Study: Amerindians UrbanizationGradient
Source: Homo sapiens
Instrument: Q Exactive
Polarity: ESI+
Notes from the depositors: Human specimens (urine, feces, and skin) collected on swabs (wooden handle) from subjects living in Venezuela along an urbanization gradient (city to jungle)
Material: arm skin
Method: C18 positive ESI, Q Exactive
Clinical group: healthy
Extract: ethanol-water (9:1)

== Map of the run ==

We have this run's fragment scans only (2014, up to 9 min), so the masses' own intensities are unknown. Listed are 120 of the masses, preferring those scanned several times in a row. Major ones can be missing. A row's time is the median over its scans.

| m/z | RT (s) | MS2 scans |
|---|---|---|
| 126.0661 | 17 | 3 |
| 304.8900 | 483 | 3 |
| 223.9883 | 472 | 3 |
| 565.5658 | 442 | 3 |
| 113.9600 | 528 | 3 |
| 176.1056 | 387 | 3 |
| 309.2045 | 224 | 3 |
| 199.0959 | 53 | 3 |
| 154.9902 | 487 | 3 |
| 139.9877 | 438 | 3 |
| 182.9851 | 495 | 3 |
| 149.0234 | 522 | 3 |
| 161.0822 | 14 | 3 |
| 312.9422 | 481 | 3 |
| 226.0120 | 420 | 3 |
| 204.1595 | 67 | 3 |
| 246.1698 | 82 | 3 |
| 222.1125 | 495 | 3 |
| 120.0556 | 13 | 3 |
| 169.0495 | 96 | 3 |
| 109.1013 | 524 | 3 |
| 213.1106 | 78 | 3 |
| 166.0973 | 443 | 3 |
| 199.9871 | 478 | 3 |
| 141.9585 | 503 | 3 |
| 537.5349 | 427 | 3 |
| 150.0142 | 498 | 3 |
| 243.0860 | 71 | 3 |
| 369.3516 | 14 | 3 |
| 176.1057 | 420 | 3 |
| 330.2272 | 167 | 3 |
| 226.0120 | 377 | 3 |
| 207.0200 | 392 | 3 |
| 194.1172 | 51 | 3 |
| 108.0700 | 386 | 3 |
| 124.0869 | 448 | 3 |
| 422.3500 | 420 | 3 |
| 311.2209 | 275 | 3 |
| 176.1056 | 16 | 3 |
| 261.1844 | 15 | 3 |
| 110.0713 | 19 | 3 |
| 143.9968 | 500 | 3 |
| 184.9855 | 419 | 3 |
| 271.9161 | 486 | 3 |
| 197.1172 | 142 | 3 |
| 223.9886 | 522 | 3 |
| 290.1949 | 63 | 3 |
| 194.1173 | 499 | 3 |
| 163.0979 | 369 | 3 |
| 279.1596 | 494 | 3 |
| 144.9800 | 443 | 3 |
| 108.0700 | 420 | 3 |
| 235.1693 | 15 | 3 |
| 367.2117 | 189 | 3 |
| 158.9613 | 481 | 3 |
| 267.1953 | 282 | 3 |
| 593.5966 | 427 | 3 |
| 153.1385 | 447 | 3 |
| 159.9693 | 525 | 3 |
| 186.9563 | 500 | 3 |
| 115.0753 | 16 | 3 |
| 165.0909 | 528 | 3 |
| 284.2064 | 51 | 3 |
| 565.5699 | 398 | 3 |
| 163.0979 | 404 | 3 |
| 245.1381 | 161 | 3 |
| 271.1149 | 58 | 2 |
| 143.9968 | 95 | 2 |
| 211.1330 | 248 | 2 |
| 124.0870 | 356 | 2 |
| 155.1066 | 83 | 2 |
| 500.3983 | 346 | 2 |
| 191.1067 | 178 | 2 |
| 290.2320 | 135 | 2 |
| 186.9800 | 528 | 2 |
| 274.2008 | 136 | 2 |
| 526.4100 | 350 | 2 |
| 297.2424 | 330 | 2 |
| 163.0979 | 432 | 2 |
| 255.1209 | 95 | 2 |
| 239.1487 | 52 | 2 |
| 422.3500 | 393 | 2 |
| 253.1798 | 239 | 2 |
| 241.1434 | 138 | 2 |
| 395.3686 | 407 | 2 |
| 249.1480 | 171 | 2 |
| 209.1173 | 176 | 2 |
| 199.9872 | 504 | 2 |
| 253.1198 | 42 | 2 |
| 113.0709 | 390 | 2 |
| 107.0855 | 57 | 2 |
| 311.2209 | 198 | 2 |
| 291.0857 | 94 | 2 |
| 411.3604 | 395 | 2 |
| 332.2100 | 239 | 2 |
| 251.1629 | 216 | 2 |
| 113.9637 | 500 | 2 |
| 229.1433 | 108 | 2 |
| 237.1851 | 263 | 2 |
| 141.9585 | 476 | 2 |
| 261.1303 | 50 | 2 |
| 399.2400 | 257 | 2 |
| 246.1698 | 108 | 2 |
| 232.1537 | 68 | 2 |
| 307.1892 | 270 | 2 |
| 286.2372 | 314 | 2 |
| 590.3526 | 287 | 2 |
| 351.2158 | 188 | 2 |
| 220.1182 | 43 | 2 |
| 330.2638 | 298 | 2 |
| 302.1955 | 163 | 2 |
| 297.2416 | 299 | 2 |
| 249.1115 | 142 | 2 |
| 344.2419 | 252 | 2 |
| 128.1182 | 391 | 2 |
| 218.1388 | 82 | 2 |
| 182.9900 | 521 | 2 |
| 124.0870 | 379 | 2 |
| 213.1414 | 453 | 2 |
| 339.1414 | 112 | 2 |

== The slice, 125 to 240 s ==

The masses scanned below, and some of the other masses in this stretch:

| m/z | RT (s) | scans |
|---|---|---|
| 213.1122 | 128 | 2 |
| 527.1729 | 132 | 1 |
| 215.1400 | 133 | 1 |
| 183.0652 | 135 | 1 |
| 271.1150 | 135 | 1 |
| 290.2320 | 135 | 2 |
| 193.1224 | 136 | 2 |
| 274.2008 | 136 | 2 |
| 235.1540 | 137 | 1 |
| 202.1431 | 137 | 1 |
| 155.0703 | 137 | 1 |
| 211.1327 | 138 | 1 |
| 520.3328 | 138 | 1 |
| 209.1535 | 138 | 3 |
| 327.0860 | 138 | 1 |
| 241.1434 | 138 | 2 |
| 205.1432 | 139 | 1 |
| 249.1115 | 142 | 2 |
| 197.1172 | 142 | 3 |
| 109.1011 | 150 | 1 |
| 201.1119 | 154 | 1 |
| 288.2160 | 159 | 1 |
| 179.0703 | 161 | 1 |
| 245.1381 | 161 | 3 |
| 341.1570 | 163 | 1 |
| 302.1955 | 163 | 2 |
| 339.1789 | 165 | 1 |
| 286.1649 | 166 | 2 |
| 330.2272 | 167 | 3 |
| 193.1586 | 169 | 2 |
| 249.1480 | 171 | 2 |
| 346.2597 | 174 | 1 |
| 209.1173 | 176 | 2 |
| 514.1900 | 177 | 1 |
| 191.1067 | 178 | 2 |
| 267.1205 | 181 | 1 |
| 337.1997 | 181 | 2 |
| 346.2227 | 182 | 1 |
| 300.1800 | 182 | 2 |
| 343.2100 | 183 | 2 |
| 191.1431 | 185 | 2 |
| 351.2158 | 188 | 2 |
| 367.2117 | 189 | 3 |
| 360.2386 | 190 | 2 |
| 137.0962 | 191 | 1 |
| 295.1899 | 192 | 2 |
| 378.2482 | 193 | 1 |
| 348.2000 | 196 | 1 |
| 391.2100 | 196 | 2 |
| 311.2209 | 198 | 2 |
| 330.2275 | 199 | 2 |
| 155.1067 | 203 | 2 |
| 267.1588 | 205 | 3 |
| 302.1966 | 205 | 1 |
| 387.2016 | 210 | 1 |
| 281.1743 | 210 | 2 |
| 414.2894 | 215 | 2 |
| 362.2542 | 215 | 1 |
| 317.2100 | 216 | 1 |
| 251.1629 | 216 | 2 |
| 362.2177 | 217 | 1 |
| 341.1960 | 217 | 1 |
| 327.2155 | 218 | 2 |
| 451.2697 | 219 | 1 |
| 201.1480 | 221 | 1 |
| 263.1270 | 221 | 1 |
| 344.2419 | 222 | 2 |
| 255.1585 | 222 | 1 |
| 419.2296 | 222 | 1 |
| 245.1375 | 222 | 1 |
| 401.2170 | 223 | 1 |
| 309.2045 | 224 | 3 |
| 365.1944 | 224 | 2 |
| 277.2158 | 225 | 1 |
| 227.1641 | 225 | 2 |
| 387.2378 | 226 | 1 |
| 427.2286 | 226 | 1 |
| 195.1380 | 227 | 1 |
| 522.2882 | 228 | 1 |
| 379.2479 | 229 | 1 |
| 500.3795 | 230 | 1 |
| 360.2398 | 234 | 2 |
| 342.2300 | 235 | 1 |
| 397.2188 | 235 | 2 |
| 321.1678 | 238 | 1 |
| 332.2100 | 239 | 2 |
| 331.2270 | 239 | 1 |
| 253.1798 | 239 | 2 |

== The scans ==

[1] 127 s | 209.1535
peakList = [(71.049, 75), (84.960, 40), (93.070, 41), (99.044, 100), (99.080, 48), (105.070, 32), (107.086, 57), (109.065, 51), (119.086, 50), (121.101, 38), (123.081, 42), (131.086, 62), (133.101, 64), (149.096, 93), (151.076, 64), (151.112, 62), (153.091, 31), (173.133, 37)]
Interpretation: Composition C13H21O2+; not identified further.
Peak formulas, by exact mass: 173.133 = C13H17+ (2 H2O lost); 153.091 = C9H13O2+ (C4H8 lost); 151.112 = C10H15O+ (C3H6O lost); 151.076 = C9H11O2+ (C4H10 lost); 149.096 = C10H13O+ (C3H8O lost); 131.086 = C10H11+; 119.086 = C9H11+ (C4H10O2 lost); 109.065 = C7H9O+; 107.086 = C8H11+; 105.070 = C8H9+; 99.080 = C6H11O+; 99.044 = C5H7O2+; 93.070 = C7H9+; 71.049 = C4H7O+

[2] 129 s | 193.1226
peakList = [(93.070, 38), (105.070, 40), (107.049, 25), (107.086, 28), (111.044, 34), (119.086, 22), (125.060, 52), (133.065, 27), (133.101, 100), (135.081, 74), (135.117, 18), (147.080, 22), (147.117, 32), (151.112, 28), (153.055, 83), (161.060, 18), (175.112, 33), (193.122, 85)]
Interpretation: Composition C12H17O2+; not identified further. Possibly formed in the source.
Peak formulas, by exact mass: 193.122 = precursor; 175.112 = C12H15O+ (H2O lost); 151.112 = C10H15O+ (C2H2O lost); 147.117 = C11H15+ (CH2O2 lost); 147.080 = C10H11O+ (C2H6O lost); 135.117 = C10H15+ (C2H2O2 lost); 133.065 = C9H9O+ (C3H8O lost); 125.060 = C7H9O2+ (C5H8 lost); 119.086 = C9H11+ (C3H6O2 lost); 111.044 = C6H7O2+ (C6H10 lost); 107.086 = C8H11+ (C4H6O2 lost); 107.049 = C7H7O+ (C5H10O lost); 105.070 = C8H9+ (C4H8O2 lost); 93.070 = C7H9+

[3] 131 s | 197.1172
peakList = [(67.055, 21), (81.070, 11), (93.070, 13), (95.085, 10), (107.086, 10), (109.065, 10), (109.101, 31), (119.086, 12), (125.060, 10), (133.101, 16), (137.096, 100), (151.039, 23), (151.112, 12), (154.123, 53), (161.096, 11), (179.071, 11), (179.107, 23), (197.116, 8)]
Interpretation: Composition C11H17O3+; not identified further.
Peak formulas, by exact mass: 197.116 = precursor; 179.107 = C11H15O2+ (H2O lost); 161.096 = C11H13O+ (2 H2O lost); 151.112 = C10H15O+ (CH2O2 lost); 137.096 = C9H13O+ (C2H4O2 lost); 125.060 = C7H9O2+ (C4H8O lost); 119.086 = C9H11+ (C2H6O3 lost); 109.101 = C8H13+ (C3H4O3 lost); 109.065 = C7H9O+ (C4H8O2 lost); 107.086 = C8H11+ (C3H6O3 lost); 95.085 = C7H11+; 93.070 = C7H9+; 81.070 = C6H9+; 67.055 = C5H7+

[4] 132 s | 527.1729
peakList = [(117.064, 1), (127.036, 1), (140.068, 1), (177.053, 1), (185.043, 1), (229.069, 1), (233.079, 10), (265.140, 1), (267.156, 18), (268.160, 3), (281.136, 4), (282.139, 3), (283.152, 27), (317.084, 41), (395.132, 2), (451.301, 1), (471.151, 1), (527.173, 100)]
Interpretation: Ion C22H32NaO13+, likely [M+Na]+ of C22H32O13; structure open.
Peak formulas, by exact mass: 527.173 = precursor; 317.084 = C11H18NaO9+; 283.152 = C13H24NaO5+; 281.136 = C13H22NaO5+; 267.156 = C13H24NaO4+; 233.079 = C11H14NaO4+

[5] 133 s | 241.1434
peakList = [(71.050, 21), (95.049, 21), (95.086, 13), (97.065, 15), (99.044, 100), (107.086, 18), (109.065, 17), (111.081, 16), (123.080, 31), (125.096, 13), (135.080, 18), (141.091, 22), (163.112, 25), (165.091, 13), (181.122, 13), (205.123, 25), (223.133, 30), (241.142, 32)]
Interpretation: Composition C13H21O4+; not identified further.
Ranked candidates for C13H20O4 [M+H]+: tridecane-2,5,8,11-tetrone, CCC(=O)CCC(=O)CCC(=O)CCC(C)=O (10%); tridecane-2,5,8,12-tetrone, CC(=O)CCCC(=O)CCC(=O)CCC(C)=O (6%); tridecane-2,5,9,12-tetrone, CC(=O)CCC(=O)CCCC(=O)CCC(C)=O (6%); not listed (78%)
Peak formulas, by exact mass: 241.142 = precursor; 223.133 = C13H19O3+ (H2O lost); 205.123 = C13H17O2+ (2 H2O lost); 181.122 = C11H17O2+ (C2H4O2 lost); 165.091 = C10H13O2+ (C3H8O2 lost); 163.112 = C11H15O+ (C2H6O3 lost); 141.091 = C8H13O2+; 111.081 = C7H11O+; 109.065 = C7H9O+; 107.086 = C8H11+; 99.044 = C5H7O2+; 97.065 = C6H9O+; 95.086 = C7H11+; 95.049 = C6H7O+; 71.050 = C4H7O+

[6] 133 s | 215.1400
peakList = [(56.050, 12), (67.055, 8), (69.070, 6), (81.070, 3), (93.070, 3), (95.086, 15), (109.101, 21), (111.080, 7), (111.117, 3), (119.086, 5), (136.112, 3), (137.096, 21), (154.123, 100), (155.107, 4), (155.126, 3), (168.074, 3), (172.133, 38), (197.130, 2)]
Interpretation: Ion C10H19N2O3+, likely [M+H]+ of C10H18N2O3; structure open.
Ranked candidates for C10H18N2O3 [M+H]+: Dethiobiotin, CC1NC(=O)NC1CCCCCC(=O)O (38%); 2-[1-[(carbamoylamino)methyl]cyclohexyl]acetic acid, NC(=O)NCC1(CC(=O)O)CCCCC1 (4%); not listed (58%)
Peak formulas, by exact mass: 172.133 = C9H18NO2+ (HNCO lost); 155.107 = C9H15O2+ (CH4N2O lost); 154.123 = C9H16NO+ (CH3NO2 lost); 137.096 = C9H13O+ (CH6N2O2 lost); 119.086 = C9H11+; 111.080 = C7H11O+; 109.101 = C8H13+; 95.086 = C7H11+; 69.070 = C5H9+; 67.055 = C5H7+; 56.050 = C3H6N+

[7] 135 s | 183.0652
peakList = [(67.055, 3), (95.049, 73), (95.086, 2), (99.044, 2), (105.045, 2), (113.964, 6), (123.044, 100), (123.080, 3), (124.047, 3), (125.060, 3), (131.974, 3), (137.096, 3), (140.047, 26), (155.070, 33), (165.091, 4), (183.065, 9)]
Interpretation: Ion C9H11O4+, likely [M+H]+ of C9H10O4; structure open.
Ranked candidates for C9H10O4 [M+H]+: Syringaldehyde, COc1cc(C=O)cc(OC)c1O (29%); 5-hydroxy-2,4-dimethoxybenzaldehyde, COc1cc(OC)c(C=O)cc1O (3%); 4-hydroxy-2,5-dimethoxybenzaldehyde, COc1cc(C=O)c(OC)cc1O (3%); not listed (65%)
Peak formulas, by exact mass: 183.065 = precursor; 155.070 = C8H11O3+ (CO lost); 140.047 = C7H8O3+•; 123.044 = C7H7O2+ (C2H4O2 lost); 95.049 = C6H7O+ (C3H4O3 lost)

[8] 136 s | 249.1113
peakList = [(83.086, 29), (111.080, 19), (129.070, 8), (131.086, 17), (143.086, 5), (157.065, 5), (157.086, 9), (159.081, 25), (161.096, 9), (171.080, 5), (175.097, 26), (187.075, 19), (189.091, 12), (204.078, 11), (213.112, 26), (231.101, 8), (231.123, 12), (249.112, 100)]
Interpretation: Composition C14H17O4+; not identified further.
Peak formulas, by exact mass: 249.112 = precursor; 231.101 = C14H15O3+ (H2O lost); 204.078 = C12H12O3+•; 189.091 = C12H13O2+ (C2H4O2 lost); 187.075 = C12H11O2+ (C2H6O2 lost); 171.080 = C12H11O+ (C2H6O3 lost); 161.096 = C11H13O+ (C3H4O3 lost); 159.081 = C11H11O+ (C3H6O3 lost); 157.086 = C8H13O3+ (C6H4O lost); 157.065 = C11H9O+ (C3H8O3 lost); 143.086 = C11H11+; 131.086 = C10H11+; 129.070 = C10H9+; 111.080 = C7H11O+; 83.086 = C6H11+

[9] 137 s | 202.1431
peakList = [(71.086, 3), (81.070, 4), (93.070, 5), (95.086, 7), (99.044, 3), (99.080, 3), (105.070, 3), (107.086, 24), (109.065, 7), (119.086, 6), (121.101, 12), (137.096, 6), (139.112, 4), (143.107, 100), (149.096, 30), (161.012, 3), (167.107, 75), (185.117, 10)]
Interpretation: Ion C10H20NO3+, likely [M+NH4]+ of C10H16O3; structure open.
Peak formulas, by exact mass: 185.117 = C10H17O3+ (NH3 lost); 167.107 = C10H15O2+ (H2O + NH3 lost); 149.096 = C10H13O+ (2 H2O + NH3 lost); 143.107 = C8H15O2+ (C2H5NO lost); 139.112 = C9H15O+ (CH5NO2 lost); 137.096 = C9H13O+; 119.086 = C9H11+; 109.065 = C7H9O+; 107.086 = C8H11+; 95.086 = C7H11+; 93.070 = C7H9+

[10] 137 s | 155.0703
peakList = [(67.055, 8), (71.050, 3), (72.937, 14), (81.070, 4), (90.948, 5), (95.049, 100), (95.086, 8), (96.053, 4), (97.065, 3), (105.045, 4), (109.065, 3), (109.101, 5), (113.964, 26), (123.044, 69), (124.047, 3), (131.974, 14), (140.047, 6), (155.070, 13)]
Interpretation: Composition C8H11O3+; not identified further.
Peak formulas, by exact mass: 155.070 = precursor; 123.044 = C7H7O2+ (CH4O lost); 95.049 = C6H7O+ (C2H4O2 lost); 67.055 = C5H7+ (C3H4O3 lost)

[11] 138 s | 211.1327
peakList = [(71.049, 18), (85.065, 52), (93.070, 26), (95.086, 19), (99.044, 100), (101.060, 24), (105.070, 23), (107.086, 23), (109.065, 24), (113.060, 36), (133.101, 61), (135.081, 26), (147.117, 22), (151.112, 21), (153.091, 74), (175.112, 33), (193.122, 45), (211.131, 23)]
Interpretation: Composition C12H19O3+; not identified further.
Peak formulas, by exact mass: 211.131 = precursor; 193.122 = C12H17O2+ (H2O lost); 175.112 = C12H15O+ (2 H2O lost); 153.091 = C9H13O2+ (C3H6O lost); 151.112 = C10H15O+ (C2H4O2 lost); 147.117 = C11H15+ (CH2O2 + H2O lost); 113.060 = C6H9O2+ (C6H10O lost); 109.065 = C7H9O+; 107.086 = C8H11+; 105.070 = C8H9+; 101.060 = C5H9O2+; 99.044 = C5H7O2+; 95.086 = C7H11+; 93.070 = C7H9+; 85.065 = C5H9O+; 71.049 = C4H7O+

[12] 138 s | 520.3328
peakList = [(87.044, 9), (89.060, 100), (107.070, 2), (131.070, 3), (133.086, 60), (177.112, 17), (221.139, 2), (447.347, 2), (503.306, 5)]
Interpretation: [M+NH4]+ of undecaethylene glycol (C22H46O12); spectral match. OCCOCCOCCOCCOCCOCCOCCOCCOCCOCCOCCO.
Peak formulas, by exact mass: 503.306 = C22H47O12+ (NH3 lost); 221.139 = C10H21O5+ (piece *CCOCCOCCOCCOCCO); 177.112 = C8H17O4+ (piece *CCOCCOCCOCCO); 131.070 = C6H11O3+; 89.060 = C4H9O2+ (piece *CCOCCO); 87.044 = C4H7O2+

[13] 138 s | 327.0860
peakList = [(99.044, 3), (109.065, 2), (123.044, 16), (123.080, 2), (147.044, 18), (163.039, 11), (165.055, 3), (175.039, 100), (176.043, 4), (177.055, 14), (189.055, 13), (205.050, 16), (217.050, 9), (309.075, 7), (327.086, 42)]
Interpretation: Composition C18H15O6+; not identified further.
Peak formulas, by exact mass: 327.086 = precursor; 309.075 = C18H13O5+ (H2O lost); 217.050 = C12H9O4+; 205.050 = C11H9O4+; 189.055 = C11H9O3+; 177.055 = C10H9O3+; 175.039 = C10H7O3+; 163.039 = C9H7O3+; 147.044 = C9H7O2+; 123.044 = C7H7O2+

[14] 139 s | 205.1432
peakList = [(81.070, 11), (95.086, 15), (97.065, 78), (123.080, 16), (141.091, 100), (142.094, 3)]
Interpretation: Ion C10H21O4+, likely [M+H]+ of C10H20O4; structure open.
Peak formulas, by exact mass: 141.091 = C8H13O2+; 97.065 = C6H9O+; 95.086 = C7H11+; 81.070 = C6H9+

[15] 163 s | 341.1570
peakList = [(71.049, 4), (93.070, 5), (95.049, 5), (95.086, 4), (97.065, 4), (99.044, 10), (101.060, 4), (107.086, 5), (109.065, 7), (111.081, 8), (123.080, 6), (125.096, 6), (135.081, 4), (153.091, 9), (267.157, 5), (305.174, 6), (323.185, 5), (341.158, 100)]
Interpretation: Ion C15H26NaO7+, likely [M+Na]+ of C15H26O7; structure open. Another ion of the same compound would help confirm this.
Peak formulas, by exact mass: 341.158 = precursor; 267.157 = C13H24NaO4+ (C2H2O3 lost); 153.091 = C9H13O2+; 111.081 = C7H11O+; 109.065 = C7H9O+; 107.086 = C8H11+; 101.060 = C5H9O2+; 99.044 = C5H7O2+; 97.065 = C6H9O+; 95.086 = C7H11+; 95.049 = C6H7O+; 93.070 = C7H9+; 71.049 = C4H7O+

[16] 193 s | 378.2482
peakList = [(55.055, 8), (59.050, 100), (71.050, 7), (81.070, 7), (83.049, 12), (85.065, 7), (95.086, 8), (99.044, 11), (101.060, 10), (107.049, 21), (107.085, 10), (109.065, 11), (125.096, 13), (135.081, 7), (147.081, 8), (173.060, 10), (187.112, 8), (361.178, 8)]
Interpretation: Best ion formula, uncertain: C18H36NO7+.
Peak formulas, by exact mass: 187.112 = C13H15O+; 173.060 = C11H9O2+; 147.081 = C10H11O+; 109.065 = C7H9O+; 107.085 = C8H11+; 107.049 = C7H7O+; 101.060 = C5H9O2+; 99.044 = C5H7O2+; 95.086 = C7H11+; 85.065 = C5H9O+; 83.049 = C5H7O+; 81.070 = C6H9+; 71.050 = C4H7O+; 59.050 = C3H7O+; 55.055 = C4H7+

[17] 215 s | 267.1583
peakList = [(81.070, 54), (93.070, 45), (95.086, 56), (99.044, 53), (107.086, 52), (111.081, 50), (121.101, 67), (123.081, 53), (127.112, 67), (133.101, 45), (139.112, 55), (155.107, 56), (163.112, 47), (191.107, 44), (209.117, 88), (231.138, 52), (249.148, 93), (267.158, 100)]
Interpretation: Composition C15H23O4+; not identified further.
Peak formulas, by exact mass: 267.158 = precursor; 249.148 = C15H21O3+ (H2O lost); 231.138 = C15H19O2+ (2 H2O lost); 209.117 = C12H17O3+ (C3H6O lost); 191.107 = C12H15O2+ (C3H8O2 lost); 163.112 = C11H15O+; 155.107 = C9H15O2+; 139.112 = C9H15O+; 127.112 = C8H15O+; 111.081 = C7H11O+; 107.086 = C8H11+; 99.044 = C5H7O2+; 95.086 = C7H11+; 93.070 = C7H9+; 81.070 = C6H9+

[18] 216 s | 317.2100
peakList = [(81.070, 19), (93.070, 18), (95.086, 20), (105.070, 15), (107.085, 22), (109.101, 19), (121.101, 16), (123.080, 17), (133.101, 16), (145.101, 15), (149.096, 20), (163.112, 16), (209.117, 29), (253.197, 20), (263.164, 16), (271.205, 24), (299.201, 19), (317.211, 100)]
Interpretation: Composition C20H29O3+; not identified further.
Peak formulas, by exact mass: 317.211 = precursor; 299.201 = C20H27O2+ (H2O lost); 271.205 = C19H27O+ (CH2O2 lost); 263.164 = C16H23O3+ (C4H6 lost); 209.117 = C12H17O3+; 163.112 = C11H15O+; 149.096 = C10H13O+; 145.101 = C11H13+; 109.101 = C8H13+; 107.085 = C8H11+; 105.070 = C8H9+; 95.086 = C7H11+; 93.070 = C7H9+; 81.070 = C6H9+

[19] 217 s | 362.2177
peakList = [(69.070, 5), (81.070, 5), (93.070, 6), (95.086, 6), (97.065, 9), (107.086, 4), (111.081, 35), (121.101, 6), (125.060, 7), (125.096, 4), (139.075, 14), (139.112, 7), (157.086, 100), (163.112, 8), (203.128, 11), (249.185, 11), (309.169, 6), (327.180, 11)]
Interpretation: Ion C17H32NO7+, likely [M+NH4]+ of C17H28O7; structure open.
Ranked candidates for C17H28O7 [M+NH4]+: Monic acid A, CC(=CC(=O)O)CC1OCC(CC2OC2C(C)C(C)O)C(O)C1O (28%); not listed (72%)
Peak formulas, by exact mass: 327.180 = C17H27O6+ (H2O + NH3 lost); 309.169 = C17H25O5+ (2 H2O + NH3 lost); 249.185 = C16H25O2+; 203.128 = C10H19O4+; 163.112 = C11H15O+; 157.086 = C8H13O3+; 139.112 = C9H15O+; 139.075 = C8H11O2+; 125.060 = C7H9O2+; 111.081 = C7H11O+; 107.086 = C8H11+; 97.065 = C6H9O+; 95.086 = C7H11+; 93.070 = C7H9+; 81.070 = C6H9+; 69.070 = C5H9+

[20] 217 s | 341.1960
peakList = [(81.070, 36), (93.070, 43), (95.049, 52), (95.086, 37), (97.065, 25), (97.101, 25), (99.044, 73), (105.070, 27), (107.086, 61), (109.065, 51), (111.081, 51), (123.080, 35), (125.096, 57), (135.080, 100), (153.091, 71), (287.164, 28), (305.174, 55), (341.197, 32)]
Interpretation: Composition C18H29O6+; not identified further.
Peak formulas, by exact mass: 341.197 = precursor; 305.174 = C18H25O4+ (2 H2O lost); 287.164 = C18H23O3+ (3 H2O lost); 153.091 = C9H13O2+; 111.081 = C7H11O+; 109.065 = C7H9O+; 107.086 = C8H11+; 105.070 = C8H9+; 99.044 = C5H7O2+; 97.101 = C7H13+; 97.065 = C6H9O+; 95.086 = C7H11+; 95.049 = C6H7O+; 93.070 = C7H9+; 81.070 = C6H9+

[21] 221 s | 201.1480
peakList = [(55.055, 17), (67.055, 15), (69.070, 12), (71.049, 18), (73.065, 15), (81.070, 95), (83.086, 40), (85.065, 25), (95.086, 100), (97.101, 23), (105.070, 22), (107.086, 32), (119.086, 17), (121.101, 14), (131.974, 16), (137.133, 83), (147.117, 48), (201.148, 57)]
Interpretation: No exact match. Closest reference: Brassylic acid, O=C(O)CCCCCCCCCCCC(=O)O ([M+H-H2O]+ 227.1642), shifted by -26.0157 (-C2H2). That gives C11H21O3+. Treat the relationship as a lead only.
Peak formulas, by exact mass: 201.148 = precursor; 147.117 = C11H15+ (3 H2O lost); 137.133 = C10H17+ (CH2O2 + H2O lost); 119.086 = C9H11+; 107.086 = C8H11+; 105.070 = C8H9+; 97.101 = C7H13+; 95.086 = C7H11+; 85.065 = C5H9O+; 83.086 = C6H11+; 81.070 = C6H9+; 73.065 = C4H9O+; 71.049 = C4H7O+; 69.070 = C5H9+; 67.055 = C5H7+; 55.055 = C4H7+

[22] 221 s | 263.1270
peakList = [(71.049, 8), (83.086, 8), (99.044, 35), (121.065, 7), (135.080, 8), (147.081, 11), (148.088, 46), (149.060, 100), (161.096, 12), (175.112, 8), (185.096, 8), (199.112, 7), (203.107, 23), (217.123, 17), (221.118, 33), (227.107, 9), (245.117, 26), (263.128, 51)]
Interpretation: Composition C15H19O4+; not identified further.
Peak formulas, by exact mass: 263.128 = precursor; 245.117 = C15H17O3+ (H2O lost); 227.107 = C15H15O2+ (2 H2O lost); 221.118 = C13H17O3+ (C2H2O lost); 217.123 = C14H17O2+ (CH2O2 lost); 203.107 = C13H15O2+ (C2H4O2 lost); 199.112 = C14H15O+ (CH2O2 + H2O lost); 185.096 = C13H13O+ (C2H6O3 lost); 175.112 = C12H15O+ (C3H4O3 lost); 161.096 = C11H13O+; 149.060 = C9H9O2+; 148.088 = C10H12O+•; 147.081 = C10H11O+; 121.065 = C8H9O+; 99.044 = C5H7O2+; 83.086 = C6H11+; 71.049 = C4H7O+

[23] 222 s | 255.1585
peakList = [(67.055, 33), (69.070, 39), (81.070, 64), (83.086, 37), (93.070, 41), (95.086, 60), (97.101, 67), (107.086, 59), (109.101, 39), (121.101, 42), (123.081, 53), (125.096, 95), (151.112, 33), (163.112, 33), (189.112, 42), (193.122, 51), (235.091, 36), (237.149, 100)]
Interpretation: Composition C14H23O4+; not identified further.
Peak formulas, by exact mass: 237.149 = C14H21O3+ (H2O lost); 193.122 = C12H17O2+ (C2H6O2 lost); 189.112 = C9H17O4+ (C5H6 lost); 163.112 = C11H15O+ (C3H8O3 lost); 151.112 = C10H15O+; 109.101 = C8H13+; 107.086 = C8H11+; 97.101 = C7H13+; 95.086 = C7H11+; 93.070 = C7H9+; 83.086 = C6H11+; 81.070 = C6H9+; 69.070 = C5H9+; 67.055 = C5H7+

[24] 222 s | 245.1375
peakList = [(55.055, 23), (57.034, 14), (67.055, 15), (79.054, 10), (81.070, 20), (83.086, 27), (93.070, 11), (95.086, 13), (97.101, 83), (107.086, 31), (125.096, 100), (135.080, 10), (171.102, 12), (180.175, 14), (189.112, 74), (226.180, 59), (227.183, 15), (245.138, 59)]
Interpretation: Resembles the [M+H]+ spectrum of Diethyl 2-methyl-3-oxosuccinate (CCOC(=O)C(=O)C(C)C(=O)OCC, m/z 203.0914); the precursor differs by +C3H6. Formula C12H20O5, [M+H]+. The link is tentative.
Peak formulas, by exact mass: 245.138 = precursor; 189.112 = C9H17O4+ (C3H4O lost); 171.102 = C9H15O3+ (C3H6O2 lost); 107.086 = C8H11+; 97.101 = C7H13+; 93.070 = C7H9+; 83.086 = C6H11+; 81.070 = C6H9+; 79.054 = C6H7+; 67.055 = C5H7+; 57.034 = C3H5O+; 55.055 = C4H7+

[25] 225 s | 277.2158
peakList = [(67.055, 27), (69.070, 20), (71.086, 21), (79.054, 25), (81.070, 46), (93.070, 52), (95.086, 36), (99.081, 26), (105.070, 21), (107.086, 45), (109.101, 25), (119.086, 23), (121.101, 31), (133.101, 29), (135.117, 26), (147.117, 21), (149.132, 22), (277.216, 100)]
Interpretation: Composition C18H29O2+; not identified further.
Peak formulas, by exact mass: 277.216 = precursor; 149.132 = C11H17+; 147.117 = C11H15+; 135.117 = C10H15+; 119.086 = C9H11+; 109.101 = C8H13+; 107.086 = C8H11+; 105.070 = C8H9+; 99.081 = C6H11O+; 95.086 = C7H11+; 93.070 = C7H9+; 81.070 = C6H9+; 79.054 = C6H7+; 71.086 = C5H11+; 69.070 = C5H9+; 67.055 = C5H7+

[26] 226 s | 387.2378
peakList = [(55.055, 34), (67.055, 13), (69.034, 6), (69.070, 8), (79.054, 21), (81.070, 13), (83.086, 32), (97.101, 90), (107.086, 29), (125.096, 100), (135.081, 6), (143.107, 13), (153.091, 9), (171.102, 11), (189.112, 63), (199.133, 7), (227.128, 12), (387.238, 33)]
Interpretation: Composition C20H35O7+; not identified further.
Peak formulas, by exact mass: 387.238 = precursor; 227.128 = C12H19O4+; 199.133 = C11H19O3+; 189.112 = C9H17O4+; 171.102 = C9H15O3+; 153.091 = C9H13O2+; 143.107 = C8H15O2+; 107.086 = C8H11+; 97.101 = C7H13+; 83.086 = C6H11+; 81.070 = C6H9+; 79.054 = C6H7+; 69.070 = C5H9+; 69.034 = C4H5O+; 67.055 = C5H7+; 55.055 = C4H7+

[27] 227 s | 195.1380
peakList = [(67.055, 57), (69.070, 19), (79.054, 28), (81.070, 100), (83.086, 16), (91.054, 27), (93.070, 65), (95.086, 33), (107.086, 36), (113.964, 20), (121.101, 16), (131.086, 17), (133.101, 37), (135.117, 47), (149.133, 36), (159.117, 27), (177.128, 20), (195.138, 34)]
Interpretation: Composition C12H19O2+; not identified further.
Peak formulas, by exact mass: 195.138 = precursor; 177.128 = C12H17O+ (H2O lost); 159.117 = C12H15+ (2 H2O lost); 149.133 = C11H17+ (CH2O2 lost); 135.117 = C10H15+ (C2H4O2 lost); 131.086 = C10H11+; 107.086 = C8H11+ (C4H8O2 lost); 95.086 = C7H11+; 93.070 = C7H9+; 91.054 = C7H7+; 83.086 = C6H11+; 81.070 = C6H9+; 79.054 = C6H7+; 69.070 = C5H9+; 67.055 = C5H7+

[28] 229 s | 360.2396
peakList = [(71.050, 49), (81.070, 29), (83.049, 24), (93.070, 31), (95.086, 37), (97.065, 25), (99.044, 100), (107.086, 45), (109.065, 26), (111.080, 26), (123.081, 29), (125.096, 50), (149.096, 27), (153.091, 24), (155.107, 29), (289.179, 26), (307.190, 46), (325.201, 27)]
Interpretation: Ion C18H34NO6+, likely [M+NH4]+ of C18H30O6; structure open.
Peak formulas, by exact mass: 325.201 = C18H29O5+ (H2O + NH3 lost); 307.190 = C18H27O4+ (2 H2O + NH3 lost); 289.179 = C18H25O3+; 155.107 = C9H15O2+; 153.091 = C9H13O2+; 149.096 = C10H13O+; 111.080 = C7H11O+; 109.065 = C7H9O+; 107.086 = C8H11+; 99.044 = C5H7O2+; 97.065 = C6H9O+; 95.086 = C7H11+; 93.070 = C7H9+; 83.049 = C5H7O+; 81.070 = C6H9+; 71.050 = C4H7O+

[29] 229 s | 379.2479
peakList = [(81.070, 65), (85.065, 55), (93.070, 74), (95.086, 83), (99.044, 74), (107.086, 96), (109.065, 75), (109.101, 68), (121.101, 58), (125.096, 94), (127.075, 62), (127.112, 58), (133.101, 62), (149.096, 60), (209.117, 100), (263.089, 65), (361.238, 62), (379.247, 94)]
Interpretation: Composition C22H35O5+; not identified further.
Peak formulas, by exact mass: 379.247 = precursor; 361.238 = C22H33O4+ (H2O lost); 209.117 = C12H17O3+; 149.096 = C10H13O+; 127.112 = C8H15O+; 127.075 = C7H11O2+; 109.101 = C8H13+; 109.065 = C7H9O+; 107.086 = C8H11+; 99.044 = C5H7O2+; 95.086 = C7H11+; 93.070 = C7H9+; 85.065 = C5H9O+; 81.070 = C6H9+

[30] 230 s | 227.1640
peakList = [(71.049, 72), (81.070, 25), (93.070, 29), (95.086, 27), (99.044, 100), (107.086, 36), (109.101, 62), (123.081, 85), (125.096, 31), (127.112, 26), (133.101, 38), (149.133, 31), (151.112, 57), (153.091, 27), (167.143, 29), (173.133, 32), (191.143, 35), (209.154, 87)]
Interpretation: Composition C13H23O3+; not identified further.
Peak formulas, by exact mass: 209.154 = C13H21O2+ (H2O lost); 191.143 = C13H19O+ (2 H2O lost); 173.133 = C13H17+ (3 H2O lost); 167.143 = C11H19O+ (C2H4O2 lost); 153.091 = C9H13O2+ (C4H10O lost); 151.112 = C10H15O+ (C3H8O2 lost); 149.133 = C11H17+ (C2H6O3 lost); 127.112 = C8H15O+; 109.101 = C8H13+; 107.086 = C8H11+; 99.044 = C5H7O2+; 95.086 = C7H11+; 93.070 = C7H9+; 81.070 = C6H9+; 71.049 = C4H7O+

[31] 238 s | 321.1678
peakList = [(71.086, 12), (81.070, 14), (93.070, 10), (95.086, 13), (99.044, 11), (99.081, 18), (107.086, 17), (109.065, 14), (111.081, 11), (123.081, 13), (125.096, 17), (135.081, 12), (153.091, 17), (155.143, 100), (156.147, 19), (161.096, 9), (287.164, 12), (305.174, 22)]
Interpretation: Composition C16H26NaO5+; not identified further. Another ion of the same compound would help confirm this.
Peak formulas, by exact mass: 161.096 = C11H13O+; 155.143 = C10H19O+; 153.091 = C9H13O2+; 111.081 = C7H11O+; 109.065 = C7H9O+; 107.086 = C8H11+; 99.081 = C6H11O+; 99.044 = C5H7O2+; 95.086 = C7H11+; 93.070 = C7H9+; 81.070 = C6H9+; 71.086 = C5H11+

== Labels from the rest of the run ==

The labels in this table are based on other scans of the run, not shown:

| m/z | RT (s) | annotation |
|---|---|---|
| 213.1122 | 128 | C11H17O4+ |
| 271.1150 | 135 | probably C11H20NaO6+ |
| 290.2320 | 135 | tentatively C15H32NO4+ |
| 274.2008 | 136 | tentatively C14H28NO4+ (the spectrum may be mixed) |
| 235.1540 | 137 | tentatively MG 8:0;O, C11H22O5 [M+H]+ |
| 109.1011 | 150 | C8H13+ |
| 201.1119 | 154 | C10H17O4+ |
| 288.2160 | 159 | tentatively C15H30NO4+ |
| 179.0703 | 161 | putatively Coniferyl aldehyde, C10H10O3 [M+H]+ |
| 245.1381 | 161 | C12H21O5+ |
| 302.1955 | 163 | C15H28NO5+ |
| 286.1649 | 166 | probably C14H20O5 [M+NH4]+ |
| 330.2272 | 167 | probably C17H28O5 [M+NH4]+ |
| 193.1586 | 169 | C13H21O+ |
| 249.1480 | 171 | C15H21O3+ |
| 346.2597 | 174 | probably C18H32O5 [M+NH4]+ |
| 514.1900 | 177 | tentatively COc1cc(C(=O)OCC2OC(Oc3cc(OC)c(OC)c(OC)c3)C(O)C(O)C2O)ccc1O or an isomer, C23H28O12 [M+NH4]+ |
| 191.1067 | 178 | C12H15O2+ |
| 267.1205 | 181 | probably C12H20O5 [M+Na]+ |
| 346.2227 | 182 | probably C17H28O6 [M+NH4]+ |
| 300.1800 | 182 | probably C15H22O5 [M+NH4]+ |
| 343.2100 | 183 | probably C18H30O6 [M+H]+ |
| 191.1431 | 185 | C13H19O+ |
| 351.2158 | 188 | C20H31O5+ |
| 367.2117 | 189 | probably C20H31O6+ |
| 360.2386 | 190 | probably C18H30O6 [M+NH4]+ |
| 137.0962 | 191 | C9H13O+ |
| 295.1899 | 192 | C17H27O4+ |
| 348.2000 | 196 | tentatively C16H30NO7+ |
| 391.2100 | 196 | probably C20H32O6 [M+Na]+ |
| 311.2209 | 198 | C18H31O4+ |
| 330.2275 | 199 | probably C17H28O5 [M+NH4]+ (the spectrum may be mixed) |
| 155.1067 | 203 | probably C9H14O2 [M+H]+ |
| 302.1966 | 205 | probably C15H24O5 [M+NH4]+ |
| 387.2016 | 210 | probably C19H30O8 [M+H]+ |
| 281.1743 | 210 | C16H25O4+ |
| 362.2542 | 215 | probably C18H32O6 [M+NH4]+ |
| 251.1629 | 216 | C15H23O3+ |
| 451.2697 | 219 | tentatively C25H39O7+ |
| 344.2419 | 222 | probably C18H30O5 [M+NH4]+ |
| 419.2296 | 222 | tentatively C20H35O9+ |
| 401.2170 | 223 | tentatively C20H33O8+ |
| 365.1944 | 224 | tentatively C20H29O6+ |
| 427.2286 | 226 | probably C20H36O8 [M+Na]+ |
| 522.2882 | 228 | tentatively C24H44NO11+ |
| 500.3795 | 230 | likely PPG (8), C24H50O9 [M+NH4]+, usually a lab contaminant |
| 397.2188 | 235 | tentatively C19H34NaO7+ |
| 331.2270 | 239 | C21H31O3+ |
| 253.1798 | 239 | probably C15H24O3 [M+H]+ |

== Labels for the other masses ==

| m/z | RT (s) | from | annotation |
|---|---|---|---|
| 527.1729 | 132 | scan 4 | probably C22H32O13 [M+Na]+ |
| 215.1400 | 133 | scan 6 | probably C10H18N2O3 [M+H]+ |
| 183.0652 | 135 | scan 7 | probably C9H10O4 [M+H]+ |
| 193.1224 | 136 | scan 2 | C12H17O2+ |
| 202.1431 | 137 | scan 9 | probably C10H16O3 [M+NH4]+ |
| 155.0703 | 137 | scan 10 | C8H11O3+ |
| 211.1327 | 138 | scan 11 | C12H19O3+ |
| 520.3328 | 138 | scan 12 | putatively undecaethylene glycol, C22H46O12 [M+NH4]+, usually a lab contaminant |
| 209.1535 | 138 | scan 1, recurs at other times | C13H21O2+ (perhaps background, or a peak's tail) |
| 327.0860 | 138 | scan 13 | C18H15O6+ |
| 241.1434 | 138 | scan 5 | C13H21O4+ |
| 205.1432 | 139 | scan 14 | probably C10H20O4 [M+H]+ |
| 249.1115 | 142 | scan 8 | C14H17O4+ |
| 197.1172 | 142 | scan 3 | C11H17O3+ |
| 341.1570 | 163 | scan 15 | probably C15H26O7 [M+Na]+ |
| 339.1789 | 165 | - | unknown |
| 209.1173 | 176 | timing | probably [M+H-2H2O]+ of the molecule that gives 267.1205 (C12H20O5) |
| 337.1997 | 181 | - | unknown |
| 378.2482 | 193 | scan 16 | tentatively C18H36NO7+ |
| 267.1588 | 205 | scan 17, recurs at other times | C15H23O4+ (perhaps background, or a peak's tail) |
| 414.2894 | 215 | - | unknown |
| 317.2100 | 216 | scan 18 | C20H29O3+ |
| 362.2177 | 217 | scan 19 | probably C17H28O7 [M+NH4]+ |
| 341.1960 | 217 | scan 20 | C18H29O6+ |
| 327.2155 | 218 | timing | probably [M+H]+ of the molecule that gives 344.2419 (C18H30O5) |
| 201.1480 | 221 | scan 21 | C11H21O3+ |
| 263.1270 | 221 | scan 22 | C15H19O4+ |
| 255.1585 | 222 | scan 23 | C14H23O4+ |
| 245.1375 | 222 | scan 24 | probably C12H20O5 [M+H]+ |
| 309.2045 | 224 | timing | probably [M+H-H2O]+ of the molecule that gives 344.2419 (C18H30O5) |
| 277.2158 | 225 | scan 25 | C18H29O2+ |
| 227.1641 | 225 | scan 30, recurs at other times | C13H23O3+ (perhaps background, or a peak's tail) |
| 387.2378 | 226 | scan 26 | C20H35O7+ |
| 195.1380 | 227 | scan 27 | C12H19O2+ |
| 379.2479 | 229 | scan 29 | C22H35O5+ |
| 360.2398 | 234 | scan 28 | probably C18H30O6 [M+NH4]+ |
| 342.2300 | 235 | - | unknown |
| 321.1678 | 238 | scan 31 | probably C16H26NaO5+ |
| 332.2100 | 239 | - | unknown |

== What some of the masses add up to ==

- At 181 s, 2 masses probably come from one molecule, C12H20O5: 267.1205 [M+Na]+ and 209.1173 [M+H-2H2O]+.
- At 222 s, 3 masses probably come from one molecule, C18H30O5: 344.2419 [M+NH4]+, 327.2155 [M+H]+ and 309.2045 [M+H-H2O]+.